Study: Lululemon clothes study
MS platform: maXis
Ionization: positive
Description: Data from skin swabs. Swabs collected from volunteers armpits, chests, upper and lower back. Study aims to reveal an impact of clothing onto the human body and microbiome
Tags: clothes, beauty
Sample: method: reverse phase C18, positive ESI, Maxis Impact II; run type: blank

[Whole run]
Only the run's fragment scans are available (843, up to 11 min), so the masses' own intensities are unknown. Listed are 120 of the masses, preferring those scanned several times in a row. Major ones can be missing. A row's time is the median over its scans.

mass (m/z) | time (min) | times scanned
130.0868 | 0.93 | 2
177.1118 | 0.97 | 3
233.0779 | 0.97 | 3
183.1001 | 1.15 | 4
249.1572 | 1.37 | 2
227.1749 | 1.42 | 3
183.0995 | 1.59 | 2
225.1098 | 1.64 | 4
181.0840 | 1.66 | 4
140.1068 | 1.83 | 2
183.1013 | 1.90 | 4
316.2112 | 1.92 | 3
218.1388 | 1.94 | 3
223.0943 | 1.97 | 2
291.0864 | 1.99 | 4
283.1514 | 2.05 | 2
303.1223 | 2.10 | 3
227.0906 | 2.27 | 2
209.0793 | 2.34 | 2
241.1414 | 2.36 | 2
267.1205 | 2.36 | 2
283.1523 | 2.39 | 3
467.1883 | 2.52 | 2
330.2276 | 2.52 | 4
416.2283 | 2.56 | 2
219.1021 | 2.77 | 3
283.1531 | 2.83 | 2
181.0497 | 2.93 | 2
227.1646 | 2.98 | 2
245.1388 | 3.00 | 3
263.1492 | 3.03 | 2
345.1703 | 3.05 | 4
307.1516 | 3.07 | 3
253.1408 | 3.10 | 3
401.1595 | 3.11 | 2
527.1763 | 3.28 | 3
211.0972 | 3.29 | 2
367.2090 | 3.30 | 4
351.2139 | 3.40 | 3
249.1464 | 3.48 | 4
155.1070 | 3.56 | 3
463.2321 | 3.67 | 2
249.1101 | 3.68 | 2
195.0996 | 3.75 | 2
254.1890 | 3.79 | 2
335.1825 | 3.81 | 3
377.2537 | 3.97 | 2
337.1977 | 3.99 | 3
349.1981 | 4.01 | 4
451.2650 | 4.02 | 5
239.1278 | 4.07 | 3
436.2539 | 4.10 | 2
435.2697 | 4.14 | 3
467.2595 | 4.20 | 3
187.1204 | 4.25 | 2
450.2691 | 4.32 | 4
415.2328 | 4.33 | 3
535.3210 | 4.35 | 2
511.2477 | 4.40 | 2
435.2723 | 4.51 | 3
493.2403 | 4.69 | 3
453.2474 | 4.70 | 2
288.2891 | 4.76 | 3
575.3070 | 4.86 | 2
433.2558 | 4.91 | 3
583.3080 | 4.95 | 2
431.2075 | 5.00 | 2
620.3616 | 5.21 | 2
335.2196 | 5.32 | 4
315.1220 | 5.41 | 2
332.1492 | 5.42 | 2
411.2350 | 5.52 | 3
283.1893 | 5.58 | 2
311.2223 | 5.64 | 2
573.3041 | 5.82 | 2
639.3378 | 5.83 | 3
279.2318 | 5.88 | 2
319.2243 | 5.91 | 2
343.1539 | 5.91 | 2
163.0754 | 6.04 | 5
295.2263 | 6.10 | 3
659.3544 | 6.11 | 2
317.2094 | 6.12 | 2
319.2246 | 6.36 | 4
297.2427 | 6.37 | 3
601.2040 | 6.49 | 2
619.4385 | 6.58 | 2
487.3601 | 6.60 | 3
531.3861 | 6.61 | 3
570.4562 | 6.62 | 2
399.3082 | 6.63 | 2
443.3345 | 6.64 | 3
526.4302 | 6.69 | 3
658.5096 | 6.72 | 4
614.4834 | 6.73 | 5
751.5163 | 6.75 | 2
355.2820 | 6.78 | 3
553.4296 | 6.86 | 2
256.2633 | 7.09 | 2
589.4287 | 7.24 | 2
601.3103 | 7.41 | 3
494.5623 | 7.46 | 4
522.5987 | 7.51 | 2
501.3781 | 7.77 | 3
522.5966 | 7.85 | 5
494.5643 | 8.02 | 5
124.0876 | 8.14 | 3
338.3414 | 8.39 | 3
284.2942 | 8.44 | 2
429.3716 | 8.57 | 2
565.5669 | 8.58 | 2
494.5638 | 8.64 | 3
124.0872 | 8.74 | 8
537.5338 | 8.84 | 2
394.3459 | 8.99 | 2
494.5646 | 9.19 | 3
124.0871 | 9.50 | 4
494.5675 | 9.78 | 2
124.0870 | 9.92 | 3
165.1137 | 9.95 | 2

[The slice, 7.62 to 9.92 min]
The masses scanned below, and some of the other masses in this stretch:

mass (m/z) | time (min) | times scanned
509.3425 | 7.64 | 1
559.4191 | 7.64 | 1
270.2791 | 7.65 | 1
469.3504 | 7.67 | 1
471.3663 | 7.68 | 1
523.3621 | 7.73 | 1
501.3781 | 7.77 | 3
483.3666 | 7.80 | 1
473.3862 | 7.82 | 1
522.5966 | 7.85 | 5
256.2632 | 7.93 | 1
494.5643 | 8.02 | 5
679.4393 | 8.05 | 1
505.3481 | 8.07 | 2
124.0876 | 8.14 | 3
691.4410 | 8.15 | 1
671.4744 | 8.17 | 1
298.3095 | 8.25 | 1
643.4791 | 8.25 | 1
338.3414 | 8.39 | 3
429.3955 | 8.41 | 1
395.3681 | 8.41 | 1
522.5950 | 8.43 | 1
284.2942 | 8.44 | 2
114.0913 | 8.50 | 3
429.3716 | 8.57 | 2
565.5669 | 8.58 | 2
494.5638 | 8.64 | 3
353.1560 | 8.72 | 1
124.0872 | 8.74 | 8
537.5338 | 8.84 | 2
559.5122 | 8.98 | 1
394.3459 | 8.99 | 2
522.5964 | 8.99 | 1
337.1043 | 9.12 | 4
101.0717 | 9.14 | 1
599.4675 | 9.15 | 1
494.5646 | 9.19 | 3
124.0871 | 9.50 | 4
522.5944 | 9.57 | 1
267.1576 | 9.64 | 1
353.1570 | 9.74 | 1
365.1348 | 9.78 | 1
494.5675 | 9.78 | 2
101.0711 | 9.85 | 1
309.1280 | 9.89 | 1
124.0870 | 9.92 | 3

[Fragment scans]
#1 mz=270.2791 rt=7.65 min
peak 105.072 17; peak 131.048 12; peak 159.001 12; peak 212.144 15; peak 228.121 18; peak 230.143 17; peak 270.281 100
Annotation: Tentative composition C17H36NO+. This scan alone may not settle the call.

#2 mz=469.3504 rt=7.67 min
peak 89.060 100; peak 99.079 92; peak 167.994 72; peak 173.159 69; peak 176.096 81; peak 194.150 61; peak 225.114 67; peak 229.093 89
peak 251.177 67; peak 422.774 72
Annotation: Low-mass fragments fit 89.060 C4H9O2+. Formula: undetermined. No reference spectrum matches.

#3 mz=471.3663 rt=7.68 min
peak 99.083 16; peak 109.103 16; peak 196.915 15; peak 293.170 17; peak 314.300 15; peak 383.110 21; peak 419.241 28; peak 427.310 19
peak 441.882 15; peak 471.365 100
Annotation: Tentative composition C25H52NaO6+. This ion alone may not settle the call. Much of the strong signal is not assigned to this ion.

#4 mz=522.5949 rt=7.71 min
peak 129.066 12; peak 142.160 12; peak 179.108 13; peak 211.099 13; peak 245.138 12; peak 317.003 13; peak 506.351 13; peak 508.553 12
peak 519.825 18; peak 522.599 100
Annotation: Tentative composition C36H76N+. This scan alone may not settle the call.

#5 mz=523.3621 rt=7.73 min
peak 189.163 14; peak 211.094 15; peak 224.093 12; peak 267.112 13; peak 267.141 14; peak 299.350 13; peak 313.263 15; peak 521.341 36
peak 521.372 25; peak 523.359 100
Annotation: Ion formula C28H52NaO7+; adduct and structure open. This ion alone may not settle the call.

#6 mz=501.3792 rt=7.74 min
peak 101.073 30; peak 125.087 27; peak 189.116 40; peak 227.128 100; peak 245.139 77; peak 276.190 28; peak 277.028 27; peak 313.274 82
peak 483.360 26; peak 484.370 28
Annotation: Ion formula C28H53O7+; adduct and structure open. This ion alone may not settle the call. Much of the strong signal is not assigned to this ion.

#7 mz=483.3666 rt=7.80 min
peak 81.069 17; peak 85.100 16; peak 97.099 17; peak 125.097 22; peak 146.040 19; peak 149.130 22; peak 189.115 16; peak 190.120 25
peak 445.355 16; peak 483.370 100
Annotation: Low-mass fragments fit 85.100 C6H13+. Formula: undetermined. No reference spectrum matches.

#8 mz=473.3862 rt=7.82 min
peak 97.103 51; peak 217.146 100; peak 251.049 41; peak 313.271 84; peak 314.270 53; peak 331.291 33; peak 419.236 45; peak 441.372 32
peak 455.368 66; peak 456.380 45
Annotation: Ion formula C27H53O6+; adduct and structure open. This scan alone may not settle the call. Much of the strong signal is not assigned to this ion.

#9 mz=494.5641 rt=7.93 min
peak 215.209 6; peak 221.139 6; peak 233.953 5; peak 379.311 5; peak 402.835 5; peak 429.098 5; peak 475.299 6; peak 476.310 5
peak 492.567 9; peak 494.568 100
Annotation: Tentative composition C34H72N+. This scan alone may not settle the call.

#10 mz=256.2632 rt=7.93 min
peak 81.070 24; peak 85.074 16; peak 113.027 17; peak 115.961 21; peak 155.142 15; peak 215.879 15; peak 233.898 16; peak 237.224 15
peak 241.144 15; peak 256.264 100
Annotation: Tentative composition C16H34NO+.

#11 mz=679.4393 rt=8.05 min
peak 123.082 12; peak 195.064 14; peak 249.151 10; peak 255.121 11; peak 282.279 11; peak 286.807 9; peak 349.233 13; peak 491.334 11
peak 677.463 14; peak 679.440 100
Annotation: Ion formula C36H64NaO10+; adduct and structure open. This ion alone may not settle the call.

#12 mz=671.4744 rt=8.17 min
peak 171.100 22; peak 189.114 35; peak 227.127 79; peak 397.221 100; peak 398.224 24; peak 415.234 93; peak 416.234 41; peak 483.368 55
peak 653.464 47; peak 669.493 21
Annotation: Tentative composition C37H67O10+.
Peak formulas, by exact mass: 171.100 C9H15O3+; 189.114 C9H17O4+; 227.127 C12H19O4+; 397.221 C21H33O7+; 415.234 C21H35O8+; 483.368 C28H51O6+; 653.464 C37H65O9+

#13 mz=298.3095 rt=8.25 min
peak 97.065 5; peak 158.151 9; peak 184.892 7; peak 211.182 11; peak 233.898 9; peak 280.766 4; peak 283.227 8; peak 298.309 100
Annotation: Tentative composition C19H40NO+. This scan alone may not settle the call.

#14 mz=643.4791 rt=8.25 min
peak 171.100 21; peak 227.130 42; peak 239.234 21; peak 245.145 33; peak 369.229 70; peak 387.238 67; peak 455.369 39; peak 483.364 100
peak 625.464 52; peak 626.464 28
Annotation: Tentative composition C36H67O9+.
Peak formulas, by exact mass: 171.100 C9H15O3+; 227.130 C12H19O4+; 369.229 C20H33O6+; 387.238 C20H35O7+; 455.369 C27H51O5+; 483.364 C28H51O6+; 625.464 C36H65O8+

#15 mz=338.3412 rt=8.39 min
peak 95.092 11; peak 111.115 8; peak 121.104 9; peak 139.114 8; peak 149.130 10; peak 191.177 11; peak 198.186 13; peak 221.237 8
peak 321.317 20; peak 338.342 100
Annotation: Likely the lipid FA 22:1 amide (C22H43NO, [M+H]+).

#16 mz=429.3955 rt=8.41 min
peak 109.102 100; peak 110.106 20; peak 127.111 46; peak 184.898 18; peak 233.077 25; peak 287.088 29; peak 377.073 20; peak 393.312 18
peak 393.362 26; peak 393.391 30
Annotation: Tentative composition C26H53O4+. This scan alone may not settle the call. Much of the strong signal is not assigned to this ion.

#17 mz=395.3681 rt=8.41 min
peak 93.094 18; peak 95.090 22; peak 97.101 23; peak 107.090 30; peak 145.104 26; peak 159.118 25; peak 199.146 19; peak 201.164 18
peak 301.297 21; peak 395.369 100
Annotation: Tentative composition C29H47+. This scan alone may not settle the call. Much of the strong signal is not assigned to this ion.

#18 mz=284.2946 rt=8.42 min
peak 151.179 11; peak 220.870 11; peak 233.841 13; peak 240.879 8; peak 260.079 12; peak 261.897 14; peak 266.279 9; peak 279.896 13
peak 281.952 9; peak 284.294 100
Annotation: Tentative composition C18H38NO+.

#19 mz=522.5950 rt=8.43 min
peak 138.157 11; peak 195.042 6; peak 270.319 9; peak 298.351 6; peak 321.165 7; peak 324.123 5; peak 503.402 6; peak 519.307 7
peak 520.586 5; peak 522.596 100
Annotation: Tentative composition C36H76N+. This scan alone may not settle the call.

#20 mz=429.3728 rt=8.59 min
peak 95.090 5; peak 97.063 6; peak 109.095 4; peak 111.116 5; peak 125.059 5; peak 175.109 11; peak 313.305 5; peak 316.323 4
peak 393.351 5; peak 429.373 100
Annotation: Tentative composition C29H49O2+. This scan alone may not settle the call.

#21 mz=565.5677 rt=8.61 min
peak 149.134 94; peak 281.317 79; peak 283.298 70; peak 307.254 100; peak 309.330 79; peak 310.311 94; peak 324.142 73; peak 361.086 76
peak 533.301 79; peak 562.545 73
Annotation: Low-mass fragments fit 149.134 C11H17+. Formula candidates: C36H73N2O2+ 0.12. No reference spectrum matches.

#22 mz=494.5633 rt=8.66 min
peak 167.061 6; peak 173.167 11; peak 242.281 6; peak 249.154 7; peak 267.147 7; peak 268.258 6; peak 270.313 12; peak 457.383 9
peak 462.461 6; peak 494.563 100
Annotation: Tentative composition C34H72N+. This scan alone may not settle the call.

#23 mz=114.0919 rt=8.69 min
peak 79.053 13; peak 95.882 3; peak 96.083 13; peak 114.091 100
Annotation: Likely formula C6H11NO ([M+H]+, ion C6H12NO+).
Peak formulas, by exact mass: 79.053 C6H7+; 96.083 C6H10N+; 114.091 precursor
Structure candidates for C6H11NO [M+H]+, most likely first: 8-oxa-3-azabicyclo[3.2.1]octane, C1CC2CNCC1O2 (0.28); 1-amino-3-cycloprop-2-en-1-ylpropan-2-ol, NCC(O)CC1C=C1 (0.09); 6-aminobicyclo[3.1.0]hexan-2-ol, NC1C2CCC(O)C12 (0.07); none of these (0.56)

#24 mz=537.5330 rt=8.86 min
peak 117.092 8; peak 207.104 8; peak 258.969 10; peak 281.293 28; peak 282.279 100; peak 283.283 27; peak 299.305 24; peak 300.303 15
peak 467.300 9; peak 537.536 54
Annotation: [M+H]+ of C34H68N2O2; a weak lead is N-[2-(hexadecanoylamino)ethyl]hexadecanamide, CCCCCCCCCCCCCCCC(=O)NCCNC(=O)CCCCCCCCCCCCCCC or something close to it.
Peak formulas, by exact mass: 117.092 C6H13O2+; 281.293 C18H37N2+; 282.279 C18H36NO+; 299.305 C18H39N2O+; 537.536 precursor

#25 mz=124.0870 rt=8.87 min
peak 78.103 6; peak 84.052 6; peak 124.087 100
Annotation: Ion formula C6H10N3+; adduct and structure open. This scan alone may not settle the call.

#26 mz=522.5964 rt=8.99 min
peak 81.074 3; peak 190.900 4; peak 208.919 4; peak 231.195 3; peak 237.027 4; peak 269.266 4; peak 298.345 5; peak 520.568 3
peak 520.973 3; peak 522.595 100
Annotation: Tentative composition C36H76N+.

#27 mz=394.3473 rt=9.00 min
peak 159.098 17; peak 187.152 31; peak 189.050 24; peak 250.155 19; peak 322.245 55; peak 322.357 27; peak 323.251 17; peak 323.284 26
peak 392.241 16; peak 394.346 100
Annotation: Tentative composition C28H44N+. This scan alone may not settle the call. Much of the strong signal is not assigned to this ion.

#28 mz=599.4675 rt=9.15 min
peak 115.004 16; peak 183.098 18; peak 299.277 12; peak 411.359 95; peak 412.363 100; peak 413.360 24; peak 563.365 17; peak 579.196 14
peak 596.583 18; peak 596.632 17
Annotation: Tentative composition C38H63O5+. This scan alone may not settle the call. Much of the strong signal is not assigned to this ion.

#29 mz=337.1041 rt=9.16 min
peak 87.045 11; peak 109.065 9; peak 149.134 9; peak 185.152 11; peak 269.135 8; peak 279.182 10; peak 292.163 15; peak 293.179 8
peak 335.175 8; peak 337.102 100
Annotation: Tentative composition C18H18NaO5+. This ion alone may not settle the call.

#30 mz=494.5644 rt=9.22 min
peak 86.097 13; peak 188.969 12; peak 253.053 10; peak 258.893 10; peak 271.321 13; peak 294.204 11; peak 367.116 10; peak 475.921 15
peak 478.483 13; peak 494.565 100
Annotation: Tentative composition C34H72N+. This scan alone may not settle the call.

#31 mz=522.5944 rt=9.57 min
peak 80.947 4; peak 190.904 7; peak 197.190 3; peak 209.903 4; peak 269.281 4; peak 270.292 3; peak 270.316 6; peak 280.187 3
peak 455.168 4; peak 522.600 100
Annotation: Tentative composition C36H76N+. This scan alone may not settle the call.

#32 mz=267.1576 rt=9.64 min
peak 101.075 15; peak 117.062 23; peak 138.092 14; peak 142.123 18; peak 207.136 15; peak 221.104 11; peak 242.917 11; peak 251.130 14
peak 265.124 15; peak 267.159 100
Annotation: Tentative composition C13H24NaO4+. This scan alone may not settle the call.

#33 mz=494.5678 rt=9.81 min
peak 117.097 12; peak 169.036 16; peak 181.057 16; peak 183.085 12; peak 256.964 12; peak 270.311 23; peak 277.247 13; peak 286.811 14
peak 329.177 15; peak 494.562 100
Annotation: Tentative composition C34H72N+. This scan alone may not settle the call. Much of the strong signal is not assigned to this ion.

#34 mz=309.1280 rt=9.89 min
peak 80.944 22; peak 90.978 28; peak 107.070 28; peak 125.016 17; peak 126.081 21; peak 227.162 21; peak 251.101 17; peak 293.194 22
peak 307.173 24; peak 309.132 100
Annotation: Tentative composition C14H22NaO6+. This ion alone may not settle the call.

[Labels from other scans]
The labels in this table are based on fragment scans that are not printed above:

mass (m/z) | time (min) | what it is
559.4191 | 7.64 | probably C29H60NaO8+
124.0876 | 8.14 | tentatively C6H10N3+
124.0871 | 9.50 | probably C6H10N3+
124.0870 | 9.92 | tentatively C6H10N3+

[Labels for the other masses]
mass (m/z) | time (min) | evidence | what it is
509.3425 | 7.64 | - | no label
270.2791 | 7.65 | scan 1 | tentatively C17H36NO+
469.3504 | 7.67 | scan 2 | no label
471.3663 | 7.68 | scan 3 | tentatively C25H52NaO6+ (the spectrum may be mixed)
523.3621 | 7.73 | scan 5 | probably C28H52NaO7+
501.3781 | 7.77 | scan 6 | probably C28H53O7+ (the spectrum may be mixed)
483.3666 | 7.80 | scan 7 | no label
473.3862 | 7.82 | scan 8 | probably C27H53O6+ (the spectrum may be mixed)
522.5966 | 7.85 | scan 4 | tentatively C36H76N+
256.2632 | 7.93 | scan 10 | tentatively C16H34NO+
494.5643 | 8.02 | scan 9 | tentatively C34H72N+
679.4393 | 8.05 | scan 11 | probably C36H64NaO10+
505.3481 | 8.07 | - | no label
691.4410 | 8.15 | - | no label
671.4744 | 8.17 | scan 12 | tentatively C37H67O10+
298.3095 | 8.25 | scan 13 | tentatively C19H40NO+
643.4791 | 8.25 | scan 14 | tentatively C36H67O9+
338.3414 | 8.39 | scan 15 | likely FA 22:1 amide, C22H43NO [M+H]+, usually a lab contaminant
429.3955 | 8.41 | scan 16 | tentatively C26H53O4+ (the spectrum may be mixed)
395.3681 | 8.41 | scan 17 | tentatively C29H47+ (the spectrum may be mixed)
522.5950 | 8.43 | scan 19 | tentatively C36H76N+
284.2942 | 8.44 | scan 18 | tentatively C18H38NO+
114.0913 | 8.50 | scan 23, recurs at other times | probably C6H11NO [M+H]+ (perhaps background, or a peak's tail)
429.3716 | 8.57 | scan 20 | tentatively C29H49O2+
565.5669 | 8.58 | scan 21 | no label
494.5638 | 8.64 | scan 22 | tentatively C34H72N+
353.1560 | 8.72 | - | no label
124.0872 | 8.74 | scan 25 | probably C6H10N3+
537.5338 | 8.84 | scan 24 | tentatively N-[2-(hexadecanoylamino)ethyl]hexadecanamide or an isomer, C34H68N2O2 [M+H]+, usually a lab contaminant
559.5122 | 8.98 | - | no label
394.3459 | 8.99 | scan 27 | tentatively C28H44N+ (the spectrum may be mixed)
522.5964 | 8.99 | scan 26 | tentatively C36H76N+
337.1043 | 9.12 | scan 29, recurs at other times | tentatively C18H18NaO5+ (perhaps background, or a peak's tail)
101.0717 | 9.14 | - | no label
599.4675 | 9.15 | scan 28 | tentatively C38H63O5+ (the spectrum may be mixed)
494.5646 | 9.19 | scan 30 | tentatively C34H72N+
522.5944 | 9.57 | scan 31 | tentatively C36H76N+
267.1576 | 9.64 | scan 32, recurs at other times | tentatively C13H24NaO4+ (perhaps background, or a peak's tail)
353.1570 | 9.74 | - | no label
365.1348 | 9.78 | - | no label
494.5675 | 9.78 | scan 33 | tentatively C34H72N+ (the spectrum may be mixed)
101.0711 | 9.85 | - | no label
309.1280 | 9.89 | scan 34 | tentatively C14H22NaO6+